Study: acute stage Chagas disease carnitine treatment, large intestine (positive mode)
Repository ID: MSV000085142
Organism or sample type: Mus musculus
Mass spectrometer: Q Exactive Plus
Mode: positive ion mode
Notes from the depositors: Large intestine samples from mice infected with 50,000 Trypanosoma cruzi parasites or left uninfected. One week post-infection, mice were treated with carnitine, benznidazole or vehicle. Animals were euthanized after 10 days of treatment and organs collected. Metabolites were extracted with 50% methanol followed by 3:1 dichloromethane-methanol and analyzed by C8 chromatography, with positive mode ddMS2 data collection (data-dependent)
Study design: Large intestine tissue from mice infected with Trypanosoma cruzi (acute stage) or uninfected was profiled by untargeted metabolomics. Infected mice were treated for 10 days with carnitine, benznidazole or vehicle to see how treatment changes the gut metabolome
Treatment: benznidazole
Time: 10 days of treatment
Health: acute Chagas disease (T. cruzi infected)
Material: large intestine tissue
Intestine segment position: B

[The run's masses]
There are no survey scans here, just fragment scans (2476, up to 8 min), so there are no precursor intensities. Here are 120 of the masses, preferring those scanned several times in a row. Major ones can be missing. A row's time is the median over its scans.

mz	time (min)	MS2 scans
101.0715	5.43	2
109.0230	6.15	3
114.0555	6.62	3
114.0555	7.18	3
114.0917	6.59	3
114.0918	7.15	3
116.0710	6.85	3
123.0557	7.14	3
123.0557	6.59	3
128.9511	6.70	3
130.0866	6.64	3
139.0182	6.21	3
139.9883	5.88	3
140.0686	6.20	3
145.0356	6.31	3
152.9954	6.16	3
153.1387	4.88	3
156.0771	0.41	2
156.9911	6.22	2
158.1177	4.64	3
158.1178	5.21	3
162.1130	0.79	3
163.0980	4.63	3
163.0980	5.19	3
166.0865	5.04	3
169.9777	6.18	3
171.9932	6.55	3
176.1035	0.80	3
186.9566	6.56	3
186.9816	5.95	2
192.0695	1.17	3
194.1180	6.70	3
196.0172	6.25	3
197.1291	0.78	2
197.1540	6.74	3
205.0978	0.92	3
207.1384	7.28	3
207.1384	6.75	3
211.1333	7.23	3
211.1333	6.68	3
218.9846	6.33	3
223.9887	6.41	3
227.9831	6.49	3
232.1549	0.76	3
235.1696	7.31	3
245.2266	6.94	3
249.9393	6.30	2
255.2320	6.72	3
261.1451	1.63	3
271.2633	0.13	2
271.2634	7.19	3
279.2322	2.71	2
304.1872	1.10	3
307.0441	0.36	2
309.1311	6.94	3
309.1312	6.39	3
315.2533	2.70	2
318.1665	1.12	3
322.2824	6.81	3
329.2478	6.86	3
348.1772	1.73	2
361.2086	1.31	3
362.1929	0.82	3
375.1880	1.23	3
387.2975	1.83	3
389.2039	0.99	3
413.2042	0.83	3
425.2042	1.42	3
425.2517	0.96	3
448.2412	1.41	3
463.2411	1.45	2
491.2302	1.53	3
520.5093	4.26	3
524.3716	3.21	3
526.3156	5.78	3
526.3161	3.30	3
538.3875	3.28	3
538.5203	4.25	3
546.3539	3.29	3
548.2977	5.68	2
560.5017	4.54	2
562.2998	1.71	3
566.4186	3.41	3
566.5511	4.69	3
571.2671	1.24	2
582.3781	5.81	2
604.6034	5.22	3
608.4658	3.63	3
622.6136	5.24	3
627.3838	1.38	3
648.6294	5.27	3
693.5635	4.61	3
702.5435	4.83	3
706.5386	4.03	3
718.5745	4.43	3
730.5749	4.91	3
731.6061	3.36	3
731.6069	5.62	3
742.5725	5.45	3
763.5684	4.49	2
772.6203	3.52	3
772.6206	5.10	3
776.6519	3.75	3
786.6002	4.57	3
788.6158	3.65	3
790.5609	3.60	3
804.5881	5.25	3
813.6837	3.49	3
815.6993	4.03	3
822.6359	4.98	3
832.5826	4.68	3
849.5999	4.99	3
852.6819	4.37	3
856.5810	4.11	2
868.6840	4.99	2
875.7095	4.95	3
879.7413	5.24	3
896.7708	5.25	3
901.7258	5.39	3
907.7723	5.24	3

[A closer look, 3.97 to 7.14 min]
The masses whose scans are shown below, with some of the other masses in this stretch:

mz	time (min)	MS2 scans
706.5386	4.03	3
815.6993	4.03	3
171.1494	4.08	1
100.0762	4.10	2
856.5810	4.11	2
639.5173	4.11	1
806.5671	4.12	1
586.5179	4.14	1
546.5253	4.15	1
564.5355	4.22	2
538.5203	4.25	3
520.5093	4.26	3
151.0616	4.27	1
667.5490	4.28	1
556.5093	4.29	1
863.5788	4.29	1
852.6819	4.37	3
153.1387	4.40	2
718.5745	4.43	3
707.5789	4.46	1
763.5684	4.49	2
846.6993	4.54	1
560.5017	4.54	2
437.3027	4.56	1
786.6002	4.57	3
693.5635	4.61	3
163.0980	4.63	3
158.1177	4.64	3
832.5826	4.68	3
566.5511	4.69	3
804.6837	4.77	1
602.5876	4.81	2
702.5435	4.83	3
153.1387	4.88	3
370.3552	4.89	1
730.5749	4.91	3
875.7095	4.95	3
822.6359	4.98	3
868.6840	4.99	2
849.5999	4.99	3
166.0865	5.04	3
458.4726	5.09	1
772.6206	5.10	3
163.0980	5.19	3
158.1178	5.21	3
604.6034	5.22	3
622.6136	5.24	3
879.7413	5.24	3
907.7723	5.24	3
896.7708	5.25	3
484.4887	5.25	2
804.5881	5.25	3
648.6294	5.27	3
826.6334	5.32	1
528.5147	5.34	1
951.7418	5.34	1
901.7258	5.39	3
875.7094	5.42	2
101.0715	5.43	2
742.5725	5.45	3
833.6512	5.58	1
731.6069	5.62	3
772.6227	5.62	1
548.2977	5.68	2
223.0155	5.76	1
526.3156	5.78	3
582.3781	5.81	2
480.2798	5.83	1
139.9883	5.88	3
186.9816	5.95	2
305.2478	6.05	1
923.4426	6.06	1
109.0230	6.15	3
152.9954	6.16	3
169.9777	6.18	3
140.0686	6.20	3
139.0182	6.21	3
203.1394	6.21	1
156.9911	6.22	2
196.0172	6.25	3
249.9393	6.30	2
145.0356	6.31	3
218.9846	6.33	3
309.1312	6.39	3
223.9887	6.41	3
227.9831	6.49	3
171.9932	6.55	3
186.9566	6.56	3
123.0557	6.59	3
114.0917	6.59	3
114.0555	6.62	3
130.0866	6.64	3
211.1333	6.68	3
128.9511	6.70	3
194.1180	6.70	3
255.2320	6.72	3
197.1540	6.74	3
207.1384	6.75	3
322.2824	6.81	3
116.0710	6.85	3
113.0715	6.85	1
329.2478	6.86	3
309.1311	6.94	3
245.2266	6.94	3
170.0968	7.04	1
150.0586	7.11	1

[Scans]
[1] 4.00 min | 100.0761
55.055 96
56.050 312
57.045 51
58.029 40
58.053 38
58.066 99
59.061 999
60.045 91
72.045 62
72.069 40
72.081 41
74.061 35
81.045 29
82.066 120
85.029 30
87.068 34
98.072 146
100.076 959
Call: The ion is C5H10NO+.

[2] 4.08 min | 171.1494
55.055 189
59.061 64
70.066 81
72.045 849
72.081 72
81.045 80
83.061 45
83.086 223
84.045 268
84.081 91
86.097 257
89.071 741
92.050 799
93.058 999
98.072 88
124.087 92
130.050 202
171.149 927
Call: Likely formula C9H18N2O ([M+H]+, ion C9H19N2O+). (p = 0.90).
Candidates for C9H18N2O [M+H]+, with the chance of each: 3-Cyclohexyl-1,1-dimethylurea, CN(C)C(=O)NC1CCCCC1, p=0.32; not listed, p=0.68
Assigned peaks: 55.055 = C4H7+; 59.061 = C2H7N2+; 70.066 = C4H8N+; 72.045 = C3H6NO+; 72.081 = C4H10N+; 81.045 = C4H5N2+; 83.061 = C4H7N2+; 83.086 = C6H11+; 84.045 = C4H6NO+; 84.081 = C5H10N+; 86.097 = C5H12N+; 89.071 = C3H9N2O+; 92.050 = C6H6N+; 93.058 = C6H7N+•; 171.149 = C9H19N2O+ precursor

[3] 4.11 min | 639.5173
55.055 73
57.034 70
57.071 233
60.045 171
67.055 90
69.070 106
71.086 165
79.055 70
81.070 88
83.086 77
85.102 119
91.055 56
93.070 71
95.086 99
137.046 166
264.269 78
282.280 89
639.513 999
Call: Low-mass fragments fit 95.086 C7H11+, 93.070 C7H9+, 91.055 C7H7+, 85.102 C6H13+, 83.086 C6H11+, 81.070 C6H9+, 79.055 C6H7+, 71.086 C5H11+, 69.070 C5H9+, 67.055 C5H7+, 60.045 C2H6NO+, 57.071 C4H9+, 57.034 C3H5O+, 55.055 C4H7+. Formula: undetermined. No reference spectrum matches.

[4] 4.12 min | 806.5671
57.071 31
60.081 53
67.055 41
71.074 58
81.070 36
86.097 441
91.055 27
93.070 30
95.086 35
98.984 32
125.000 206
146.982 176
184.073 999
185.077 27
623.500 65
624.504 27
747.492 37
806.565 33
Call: Probably PC 38:6, C46H80NO8P, as [M+H]+. (p = 0.81).
Assigned peaks: 60.081 = C3H10N+; 67.055 = C5H7+; 86.097 = C5H12N+; 125.000 = C2H6O4P+; 184.073 = C5H15NO4P+; 623.500 = C34H72O7P+; 806.565 = C46H81NO8P+ precursor

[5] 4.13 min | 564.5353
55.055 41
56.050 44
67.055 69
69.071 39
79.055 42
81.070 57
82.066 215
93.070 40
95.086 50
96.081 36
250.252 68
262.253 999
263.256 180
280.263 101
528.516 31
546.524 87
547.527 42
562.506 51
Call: Tentatively the lipid Cer 36:2;O2 (C36H69NO3, [M+H]+). (p = 0.54).
Assigned peaks: 55.055 = C4H7+; 56.050 = C3H6N+; 67.055 = C5H7+; 79.055 = C6H7+; 81.070 = C6H9+; 82.066 = C5H8N+; 95.086 = C7H11+; 250.252 = C17H32N+; 262.253 = C18H32N+; 546.524 = C36H68NO2+

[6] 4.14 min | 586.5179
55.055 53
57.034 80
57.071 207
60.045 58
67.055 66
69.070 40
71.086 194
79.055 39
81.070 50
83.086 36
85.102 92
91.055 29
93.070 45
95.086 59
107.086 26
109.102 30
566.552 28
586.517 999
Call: Comes out with scan 5, and the two masses fit one molecule, C36H69NO3, as [M+H]+ there and [M+Na]+ here. Tentatively the lipid Cer 36:2;O2 (C36H69NO3, [M+Na]+). (p = 0.65).
Assigned peaks: 55.055 = C4H7+; 57.034 = C3H5O+; 57.071 = C4H9+; 60.045 = C2H6NO+; 67.055 = C5H7+; 69.070 = C5H9+; 71.086 = C5H11+; 79.055 = C6H7+; 81.070 = C6H9+; 83.086 = C6H11+; 85.102 = C6H13+; 91.055 = C7H7+; 93.070 = C7H9+; 95.086 = C7H11+; 107.086 = C8H11+; 109.102 = C8H13+; 586.517 = C36H69NNaO3+ precursor

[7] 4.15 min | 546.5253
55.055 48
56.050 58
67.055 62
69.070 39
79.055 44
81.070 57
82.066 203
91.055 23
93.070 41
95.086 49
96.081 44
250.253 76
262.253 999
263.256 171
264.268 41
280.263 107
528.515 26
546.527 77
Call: Comes out with scan 5, and the two masses fit one molecule, C36H69NO3, as [M+H]+ there and [M+H-H2O]+ here. Tentatively the lipid Cer 36:2;O2 (C36H69NO3, [M+H-H2O]+). (p = 0.68).
Assigned peaks: 55.055 = C4H7+; 56.050 = C3H6N+; 67.055 = C5H7+; 79.055 = C6H7+; 81.070 = C6H9+; 82.066 = C5H8N+; 93.070 = C7H9+; 95.086 = C7H11+; 96.081 = C6H10N+; 250.253 = C17H32N+; 262.253 = C18H32N+; 264.268 = C18H34N+; 280.263 = C18H34NO+; 546.527 = C36H68NO2+ precursor

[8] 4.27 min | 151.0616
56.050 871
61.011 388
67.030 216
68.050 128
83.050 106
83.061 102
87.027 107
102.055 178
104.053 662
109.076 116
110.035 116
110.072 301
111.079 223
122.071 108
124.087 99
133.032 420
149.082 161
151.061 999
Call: Ion formula probably C6H7N4O+.

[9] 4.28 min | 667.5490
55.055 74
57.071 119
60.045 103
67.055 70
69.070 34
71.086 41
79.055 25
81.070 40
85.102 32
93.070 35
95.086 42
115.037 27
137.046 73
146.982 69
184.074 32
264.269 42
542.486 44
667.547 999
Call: Low-mass fragments fit 95.086 C7H11+, 93.070 C7H9+, 85.102 C6H13+, 81.070 C6H9+, 79.055 C6H7+, 71.086 C5H11+, 69.070 C5H9+, 67.055 C5H7+, 60.045 C2H6NO+, 57.071 C4H9+, 55.055 C4H7+. Formula: undetermined. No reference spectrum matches.

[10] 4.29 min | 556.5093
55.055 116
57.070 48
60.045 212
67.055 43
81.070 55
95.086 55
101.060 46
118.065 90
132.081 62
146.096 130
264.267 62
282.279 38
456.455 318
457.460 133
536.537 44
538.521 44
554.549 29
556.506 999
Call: Ion formula probably C35H67NNaO2+. This ion alone may not settle the call. (p = 0.74).
Assigned peaks: 55.055 = C4H7+; 57.070 = C4H9+; 60.045 = C2H6NO+; 67.055 = C5H7+; 81.070 = C6H9+; 95.086 = C7H11+; 101.060 = C5H9O2+; 118.065 = C8H8N+; 132.081 = C9H10N+; 146.096 = C10H12N+; 264.267 = C16H35NNa+; 282.279 = C18H36NO+; 556.506 = C35H67NNaO2+ precursor

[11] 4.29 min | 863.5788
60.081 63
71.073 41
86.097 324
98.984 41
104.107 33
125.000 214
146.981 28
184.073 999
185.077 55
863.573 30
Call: Low-mass fragments fit 86.097 C5H12N+, 60.081 C3H10N+. Formula: undetermined. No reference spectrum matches.

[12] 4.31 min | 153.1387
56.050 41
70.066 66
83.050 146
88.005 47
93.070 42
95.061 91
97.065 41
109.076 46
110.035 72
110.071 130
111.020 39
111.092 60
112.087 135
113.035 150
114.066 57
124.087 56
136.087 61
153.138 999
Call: Ion formula probably C9H17N2+. A better scan would help confirm this.

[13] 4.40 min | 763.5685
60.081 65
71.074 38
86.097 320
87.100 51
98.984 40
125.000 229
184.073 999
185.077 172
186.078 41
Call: Low-mass fragments fit 86.097 C5H12N+, 60.081 C3H10N+. Formula: undetermined. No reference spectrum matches.

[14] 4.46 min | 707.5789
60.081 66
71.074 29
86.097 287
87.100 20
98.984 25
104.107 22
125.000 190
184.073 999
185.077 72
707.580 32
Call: Tentatively the lipid PC O-31:0 (C39H80NO7P, [M+H]+). What was isolated is the M+1 isotope of that ion. (p = 0.69)

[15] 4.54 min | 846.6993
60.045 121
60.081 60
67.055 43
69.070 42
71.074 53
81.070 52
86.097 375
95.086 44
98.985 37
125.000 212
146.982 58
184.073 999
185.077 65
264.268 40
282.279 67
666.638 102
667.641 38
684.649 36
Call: Likely formula C48H96NO8P ([M+H]+, ion C48H97NO8P+). A better scan would help confirm this. (p = 0.78).
Assigned peaks: 60.045 = C2H6NO+; 60.081 = C3H10N+; 67.055 = C5H7+; 69.070 = C5H9+; 81.070 = C6H9+; 86.097 = C5H12N+; 95.086 = C7H11+; 125.000 = C2H6O4P+; 184.073 = C5H15NO4P+; 282.279 = C18H36NO+; 666.638 = C42H84NO4+

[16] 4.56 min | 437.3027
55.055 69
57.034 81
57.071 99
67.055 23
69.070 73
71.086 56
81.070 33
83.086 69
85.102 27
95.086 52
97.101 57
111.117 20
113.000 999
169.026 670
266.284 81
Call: Likely formula C22H45O6P ([M+H]+, ion C22H46O6P+). (p = 0.81).
Candidates for C22H45O6P [M+H]+, with the chance of each: CCCCCCCCC=CCCCCCCCCOCC(O)COP(=O)(O)OC (in silico), p=0.18; not listed, p=0.82
Assigned peaks: 55.055 = C4H7+; 57.034 = C3H5O+; 57.071 = C4H9+; 69.070 = C5H9+; 71.086 = C5H11+; 83.086 = C6H11+; 95.086 = C7H11+; 97.101 = C7H13+; 113.000 = CH6O4P+; 169.026 = C4H10O5P+

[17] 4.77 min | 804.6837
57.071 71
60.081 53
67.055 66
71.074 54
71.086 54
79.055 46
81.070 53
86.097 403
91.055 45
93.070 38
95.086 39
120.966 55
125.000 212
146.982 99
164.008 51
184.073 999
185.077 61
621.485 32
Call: Likely formula C46H94NO7P ([M+H]+, ion C46H95NO7P+). (p = 0.89). Class: Glycerophospholipids.
Assigned peaks: 57.071 = C4H9+; 60.081 = C3H10N+; 67.055 = C5H7+; 71.086 = C5H11+; 79.055 = C6H7+; 81.070 = C6H9+; 86.097 = C5H12N+; 91.055 = C7H7+; 125.000 = C2H6O4P+; 184.073 = C5H15NO4P+

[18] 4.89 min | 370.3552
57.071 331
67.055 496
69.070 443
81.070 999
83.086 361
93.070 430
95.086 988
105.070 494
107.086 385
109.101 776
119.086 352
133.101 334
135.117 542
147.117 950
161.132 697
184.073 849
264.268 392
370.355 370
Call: Low-mass fragments fit 161.132 C12H17+, 147.117 C11H15+, 135.117 C10H15+, 133.101 C10H13+, 119.086 C9H11+, 109.101 C8H13+, 107.086 C8H11+, 105.070 C8H9+, 95.086 C7H11+, 93.070 C7H9+, 83.086 C6H11+, 81.070 C6H9+, 69.070 C5H9+, 67.055 C5H7+, 57.071 C4H9+. Formula: undetermined. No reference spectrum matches.

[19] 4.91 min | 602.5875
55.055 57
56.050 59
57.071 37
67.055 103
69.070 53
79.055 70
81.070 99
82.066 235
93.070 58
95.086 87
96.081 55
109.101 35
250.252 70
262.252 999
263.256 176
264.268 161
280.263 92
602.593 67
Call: Tentatively the lipid Cer 40:2;O2 (C40H77NO3, [M+H-H2O]+). (p = 0.67).
Assigned peaks: 55.055 = C4H7+; 56.050 = C3H6N+; 67.055 = C5H7+; 69.070 = C5H9+; 79.055 = C6H7+; 81.070 = C6H9+; 82.066 = C5H8N+; 93.070 = C7H9+; 95.086 = C7H11+; 96.081 = C6H10N+; 250.252 = C17H32N+; 262.252 = C18H32N+; 264.268 = C18H34N+; 280.263 = C18H34NO+; 602.593 = C40H76NO2+ precursor

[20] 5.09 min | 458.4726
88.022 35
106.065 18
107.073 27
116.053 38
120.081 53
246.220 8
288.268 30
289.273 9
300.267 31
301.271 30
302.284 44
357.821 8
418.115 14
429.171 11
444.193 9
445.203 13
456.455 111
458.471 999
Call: Ion formula probably C32H60N+.

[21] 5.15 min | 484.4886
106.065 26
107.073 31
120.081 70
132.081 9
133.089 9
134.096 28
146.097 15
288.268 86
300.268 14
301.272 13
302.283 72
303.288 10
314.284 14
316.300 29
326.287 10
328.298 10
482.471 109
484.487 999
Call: Low-mass fragments fit 146.097 C10H12N+, 134.096 C9H12N+, 132.081 C9H10N+, 120.081 C8H10N+, 106.065 C7H8N+. Formula: undetermined. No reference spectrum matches.

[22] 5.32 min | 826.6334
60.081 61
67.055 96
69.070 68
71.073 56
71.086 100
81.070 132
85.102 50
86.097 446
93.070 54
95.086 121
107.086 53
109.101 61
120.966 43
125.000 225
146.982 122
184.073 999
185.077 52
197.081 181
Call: Ion formula probably C47H89NO8P+.
Assigned peaks: 60.081 = C3H10N+; 67.055 = C5H7+; 69.070 = C5H9+; 71.086 = C5H11+; 81.070 = C6H9+; 85.102 = C6H13+; 86.097 = C5H12N+; 93.070 = C7H9+; 95.086 = C7H11+; 107.086 = C8H11+; 109.101 = C8H13+; 125.000 = C2H6O4P+; 184.073 = C5H15NO4P+; 197.081 = C10H13O4+

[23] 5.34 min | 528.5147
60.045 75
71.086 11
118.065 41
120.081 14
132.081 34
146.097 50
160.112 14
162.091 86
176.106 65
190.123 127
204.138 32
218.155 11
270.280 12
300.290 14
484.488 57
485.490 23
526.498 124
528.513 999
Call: Tentative formulas, best first: C36H66NO+, score 0.81. If right, neutral C36H65NO, [M+H]+. Assuming C36H66NO+: assigned ions: 484.488 C34H62N+, 270.280 C17H36NO+, 218.155 C14H20NO+, 204.138 C13H18NO+, 190.123 C12H16NO+, 176.106 C11H14NO+, 162.091 C10H12NO+, 160.112 C11H14N+, 146.097 C10H12N+, 132.081 C9H10N+, 120.081 C8H10N+, 118.065 C8H8N+, 71.086 C5H11+, 60.045 C2H6NO+. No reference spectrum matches.

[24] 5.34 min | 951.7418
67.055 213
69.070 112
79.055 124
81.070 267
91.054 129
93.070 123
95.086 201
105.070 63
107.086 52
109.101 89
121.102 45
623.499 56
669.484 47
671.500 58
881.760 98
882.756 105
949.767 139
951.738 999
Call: Ion formula probably C61H100NaO6+.
Assigned peaks: 67.055 = C5H7+; 69.070 = C5H9+; 79.055 = C6H7+; 81.070 = C6H9+; 91.054 = C7H7+; 93.070 = C7H9+; 95.086 = C7H11+; 105.070 = C8H9+; 107.086 = C8H11+; 109.101 = C8H13+; 121.102 = C9H13+; 671.500 = C43H68NaO4+; 951.738 = C61H100NaO6+ precursor

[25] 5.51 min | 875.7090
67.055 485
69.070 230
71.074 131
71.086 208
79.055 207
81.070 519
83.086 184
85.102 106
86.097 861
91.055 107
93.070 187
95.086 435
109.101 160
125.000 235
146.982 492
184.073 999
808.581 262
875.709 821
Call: Low-mass fragments fit 109.101 C8H13+, 95.086 C7H11+, 93.070 C7H9+, 91.055 C7H7+, 86.097 C5H12N+, 85.102 C6H13+, 83.086 C6H11+, 81.070 C6H9+, 79.055 C6H7+, 71.086 C5H11+, 69.070 C5H9+, 67.055 C5H7+. Formula: undetermined. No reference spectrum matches.

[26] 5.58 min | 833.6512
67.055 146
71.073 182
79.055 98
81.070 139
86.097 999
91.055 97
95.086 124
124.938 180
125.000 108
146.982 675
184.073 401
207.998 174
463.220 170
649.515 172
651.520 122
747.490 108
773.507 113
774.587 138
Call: Likely formula C47H91N2O6P ([M+Na]+, ion C47H91N2NaO6P+). (p = 0.90).
Assigned peaks: 67.055 = C5H7+; 79.055 = C6H7+; 81.070 = C6H9+; 86.097 = C5H12N+; 91.055 = C7H7+; 95.086 = C7H11+; 146.982 = C2H5NaO4P+; 207.998 = C3H8NNaO6P+; 651.520 = C36H73N2NaO4P+

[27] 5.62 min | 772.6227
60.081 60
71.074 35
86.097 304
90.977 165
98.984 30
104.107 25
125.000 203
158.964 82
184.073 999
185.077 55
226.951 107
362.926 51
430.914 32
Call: Lipid: PC O-36:2 (C44H86NO7P, [M+H]+).
Assigned peaks: 60.081 = C3H10N+; 86.097 = C5H12N+; 125.000 = C2H6O4P+; 184.073 = C5H15NO4P+

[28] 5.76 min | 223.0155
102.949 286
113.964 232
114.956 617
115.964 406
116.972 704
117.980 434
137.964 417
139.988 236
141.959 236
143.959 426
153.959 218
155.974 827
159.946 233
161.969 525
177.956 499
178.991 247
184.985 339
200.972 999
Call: Likely inorganic or metal-containing ion. (p = 0.80)

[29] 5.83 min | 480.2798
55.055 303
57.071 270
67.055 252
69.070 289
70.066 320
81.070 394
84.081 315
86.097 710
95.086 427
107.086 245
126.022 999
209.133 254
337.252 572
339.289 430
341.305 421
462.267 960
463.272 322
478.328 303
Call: Ion formula probably C26H42NO5S+. (p = 0.83). Class: Steroids and steroid derivatives.
Assigned peaks: 55.055 = C4H7+; 57.071 = C4H9+; 67.055 = C5H7+; 69.070 = C5H9+; 70.066 = C4H8N+; 81.070 = C6H9+; 84.081 = C5H10N+; 86.097 = C5H12N+; 95.086 = C7H11+; 107.086 = C8H11+; 126.022 = C2H8NO3S+; 209.133 = C16H17+; 339.289 = C21H39O3+; 462.267 = C26H40NO4S+

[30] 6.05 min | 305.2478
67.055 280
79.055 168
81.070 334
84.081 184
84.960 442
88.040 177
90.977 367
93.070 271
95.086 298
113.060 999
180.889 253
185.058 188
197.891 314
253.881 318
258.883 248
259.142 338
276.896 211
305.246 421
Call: Low-mass fragments fit 95.086 C7H11+, 93.070 C7H9+, 88.040 C3H6NO2+, 84.081 C5H10N+, 81.070 C6H9+, 79.055 C6H7+, 67.055 C5H7+. Formula: undetermined. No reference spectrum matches.

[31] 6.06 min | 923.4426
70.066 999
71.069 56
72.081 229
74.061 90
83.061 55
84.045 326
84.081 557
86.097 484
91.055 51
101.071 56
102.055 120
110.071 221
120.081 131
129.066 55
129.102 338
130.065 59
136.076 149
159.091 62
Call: Low-mass fragments fit 130.065 C9H8N+, 129.066 C5H9N2O2+, 120.081 C8H10N+, 110.071 C5H8N3+, 102.055 C4H8NO2+, 101.071 C4H9N2O+, 91.055 C7H7+, 86.097 C5H12N+, 84.081 C5H10N+, 84.045 C4H6NO+, 83.061 C4H7N2+, 74.061 C3H8NO+, 72.081 C4H10N+, 70.066 C4H8N+. Formula: undetermined. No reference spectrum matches.

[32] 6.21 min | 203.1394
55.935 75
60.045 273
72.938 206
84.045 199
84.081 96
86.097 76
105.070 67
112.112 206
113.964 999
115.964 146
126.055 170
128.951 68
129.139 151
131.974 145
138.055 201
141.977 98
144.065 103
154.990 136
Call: Ion formula probably C9H19N2O3+. This spectrum alone may not be enough to confirm it. Some main peaks are unassigned, so the spectrum may be mixed.

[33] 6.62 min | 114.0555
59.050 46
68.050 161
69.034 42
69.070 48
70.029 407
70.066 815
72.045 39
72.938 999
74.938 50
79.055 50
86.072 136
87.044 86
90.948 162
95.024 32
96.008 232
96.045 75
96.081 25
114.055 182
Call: Likely formula C5H7NO2 ([M+H]+, ion C5H8NO2+).

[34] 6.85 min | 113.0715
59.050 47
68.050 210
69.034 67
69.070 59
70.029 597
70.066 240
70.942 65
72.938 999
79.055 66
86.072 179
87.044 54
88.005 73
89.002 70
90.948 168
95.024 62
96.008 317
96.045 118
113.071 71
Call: Ion formula probably C5H9N2O+. This spectrum alone may not be enough to confirm it.

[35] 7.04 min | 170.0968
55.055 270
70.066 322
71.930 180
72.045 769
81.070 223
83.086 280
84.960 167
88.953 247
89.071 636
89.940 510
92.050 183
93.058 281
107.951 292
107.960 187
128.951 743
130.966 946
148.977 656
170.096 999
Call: Ion formula probably C12H12N+. Some main peaks are unassigned, so the spectrum may be mixed.

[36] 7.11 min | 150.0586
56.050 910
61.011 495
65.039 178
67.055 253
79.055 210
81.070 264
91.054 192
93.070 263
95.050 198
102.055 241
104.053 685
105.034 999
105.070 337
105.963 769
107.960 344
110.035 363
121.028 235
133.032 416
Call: The ion is C5H12NO2S+. Some main peaks are unassigned, so the spectrum may be mixed.

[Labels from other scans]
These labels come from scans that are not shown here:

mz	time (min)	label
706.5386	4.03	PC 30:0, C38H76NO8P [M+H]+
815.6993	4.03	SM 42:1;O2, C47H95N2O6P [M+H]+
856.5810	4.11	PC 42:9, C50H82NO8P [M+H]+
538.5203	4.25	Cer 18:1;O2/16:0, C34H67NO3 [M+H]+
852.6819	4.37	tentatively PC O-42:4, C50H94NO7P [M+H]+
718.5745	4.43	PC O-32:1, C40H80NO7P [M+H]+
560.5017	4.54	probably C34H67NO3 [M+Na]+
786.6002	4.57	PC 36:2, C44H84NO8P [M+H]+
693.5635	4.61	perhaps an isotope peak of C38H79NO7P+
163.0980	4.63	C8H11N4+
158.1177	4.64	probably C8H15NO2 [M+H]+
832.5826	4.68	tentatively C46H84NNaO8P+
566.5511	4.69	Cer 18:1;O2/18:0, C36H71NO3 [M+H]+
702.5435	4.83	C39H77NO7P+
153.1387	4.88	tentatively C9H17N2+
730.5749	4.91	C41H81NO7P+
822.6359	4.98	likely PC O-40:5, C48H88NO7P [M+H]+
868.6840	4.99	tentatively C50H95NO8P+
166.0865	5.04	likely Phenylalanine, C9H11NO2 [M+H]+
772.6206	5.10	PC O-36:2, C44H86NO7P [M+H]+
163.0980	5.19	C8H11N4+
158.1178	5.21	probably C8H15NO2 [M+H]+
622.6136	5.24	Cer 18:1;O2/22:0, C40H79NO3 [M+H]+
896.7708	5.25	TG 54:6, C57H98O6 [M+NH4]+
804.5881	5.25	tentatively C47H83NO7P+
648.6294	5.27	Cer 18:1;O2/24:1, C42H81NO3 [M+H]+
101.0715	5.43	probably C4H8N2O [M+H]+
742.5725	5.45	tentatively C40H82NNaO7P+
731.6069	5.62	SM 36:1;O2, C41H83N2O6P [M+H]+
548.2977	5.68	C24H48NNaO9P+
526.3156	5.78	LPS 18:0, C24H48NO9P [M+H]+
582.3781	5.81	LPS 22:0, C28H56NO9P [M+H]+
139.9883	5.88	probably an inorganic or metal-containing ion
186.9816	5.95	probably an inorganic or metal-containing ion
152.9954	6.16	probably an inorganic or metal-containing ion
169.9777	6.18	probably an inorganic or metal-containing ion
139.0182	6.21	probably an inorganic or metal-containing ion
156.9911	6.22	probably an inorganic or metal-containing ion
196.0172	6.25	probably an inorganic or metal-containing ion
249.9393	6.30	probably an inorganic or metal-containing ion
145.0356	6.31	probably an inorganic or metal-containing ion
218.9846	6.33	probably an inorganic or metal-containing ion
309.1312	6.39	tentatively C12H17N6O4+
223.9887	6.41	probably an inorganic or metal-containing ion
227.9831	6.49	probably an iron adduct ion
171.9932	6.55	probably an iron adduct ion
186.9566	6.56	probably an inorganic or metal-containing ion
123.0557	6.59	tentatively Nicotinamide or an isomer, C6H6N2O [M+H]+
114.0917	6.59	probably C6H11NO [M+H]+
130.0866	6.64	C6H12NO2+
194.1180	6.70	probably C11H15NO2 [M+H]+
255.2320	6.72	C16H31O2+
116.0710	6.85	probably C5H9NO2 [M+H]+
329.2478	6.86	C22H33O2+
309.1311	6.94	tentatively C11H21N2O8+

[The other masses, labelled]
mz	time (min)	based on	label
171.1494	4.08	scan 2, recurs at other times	probably C9H18N2O [M+H]+ (perhaps background, or a peak's tail)
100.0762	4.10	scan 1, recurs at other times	probably C5H10NO+ (perhaps background, or a peak's tail)
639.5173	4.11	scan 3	not assigned
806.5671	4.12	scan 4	likely PC 38:6, C46H80NO8P [M+H]+
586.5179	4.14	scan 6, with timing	probably [M+Na]+ of the molecule that gives 564.5355 (tentatively Cer 36:2;O2)
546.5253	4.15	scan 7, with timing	probably [M+H-H2O]+ of the molecule that gives 564.5355 (tentatively Cer 36:2;O2)
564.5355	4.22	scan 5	tentatively Cer 36:2;O2, C36H69NO3 [M+H]+
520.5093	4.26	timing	probably [M+H-H2O]+ of the molecule that gives 538.5203 (Cer 18:1;O2/16:0)
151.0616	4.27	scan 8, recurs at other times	tentatively C6H7N4O+ (perhaps background, or a peak's tail)
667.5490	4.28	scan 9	not assigned
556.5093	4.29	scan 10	tentatively C35H67NNaO2+
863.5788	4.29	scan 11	not assigned
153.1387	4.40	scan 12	tentatively C9H17N2+
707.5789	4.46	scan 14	perhaps an isotope peak of C39H81NO7P+
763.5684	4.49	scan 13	not assigned
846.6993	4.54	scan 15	probably C48H96NO8P [M+H]+
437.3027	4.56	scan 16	probably C22H45O6P [M+H]+
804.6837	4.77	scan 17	probably C46H94NO7P [M+H]+
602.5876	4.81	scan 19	tentatively Cer 40:2;O2, C40H77NO3 [M+H-H2O]+
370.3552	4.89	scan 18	not assigned
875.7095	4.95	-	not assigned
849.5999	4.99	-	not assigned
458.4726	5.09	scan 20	tentatively C32H60N+
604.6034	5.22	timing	probably [M+H-H2O]+ of the molecule that gives 622.6136 (Cer 18:1;O2/22:0)
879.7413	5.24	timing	probably [M+H]+ of the molecule that gives 896.7708 (TG 54:6)
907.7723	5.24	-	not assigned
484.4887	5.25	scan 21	not assigned
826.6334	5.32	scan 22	tentatively C47H89NO8P+
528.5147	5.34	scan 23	not assigned
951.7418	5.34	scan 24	tentatively C61H100NaO6+
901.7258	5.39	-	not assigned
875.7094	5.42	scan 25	not assigned
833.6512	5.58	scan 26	probably C47H91N2O6P [M+Na]+
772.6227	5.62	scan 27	PC O-36:2, C44H86NO7P [M+H]+
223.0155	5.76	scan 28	probably an inorganic or metal-containing ion
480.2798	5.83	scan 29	tentatively C26H42NO5S+
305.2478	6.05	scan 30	not assigned
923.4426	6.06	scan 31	not assigned
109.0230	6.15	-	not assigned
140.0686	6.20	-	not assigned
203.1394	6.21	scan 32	tentatively C9H19N2O3+ (the spectrum may be mixed)
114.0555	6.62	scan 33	probably C5H7NO2 [M+H]+
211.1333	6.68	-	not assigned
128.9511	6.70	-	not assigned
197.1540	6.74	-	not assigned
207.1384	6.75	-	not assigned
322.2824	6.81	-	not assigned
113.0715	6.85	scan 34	tentatively C5H9N2O+
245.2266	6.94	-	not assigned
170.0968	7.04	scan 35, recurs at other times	tentatively C12H12N+ (the spectrum may be mixed) (perhaps background, or a peak's tail)
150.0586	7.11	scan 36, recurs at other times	probably C5H12NO2S+ (the spectrum may be mixed) (perhaps background, or a peak's tail)

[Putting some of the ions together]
- At 4.22 min, 3 masses probably come from one molecule, tentatively Cer 36:2;O2 (C36H69NO3): 564.5355 [M+H]+, 586.5179 [M+Na]+ and 546.5253 [M+H-H2O]+.
- At 4.25 min, 2 masses probably come from one molecule, Cer 18:1;O2/16:0 (C34H67NO3): 538.5203 [M+H]+ and 520.5093 [M+H-H2O]+.
- At 5.24 min, 2 masses probably come from one molecule, Cer 18:1;O2/22:0 (C40H79NO3): 622.6136 [M+H]+ and 604.6034 [M+H-H2O]+.
- At 5.25 min, 2 masses probably come from one molecule, TG 54:6 (C57H98O6): 896.7708 [M+NH4]+ and 879.7413 [M+H]+.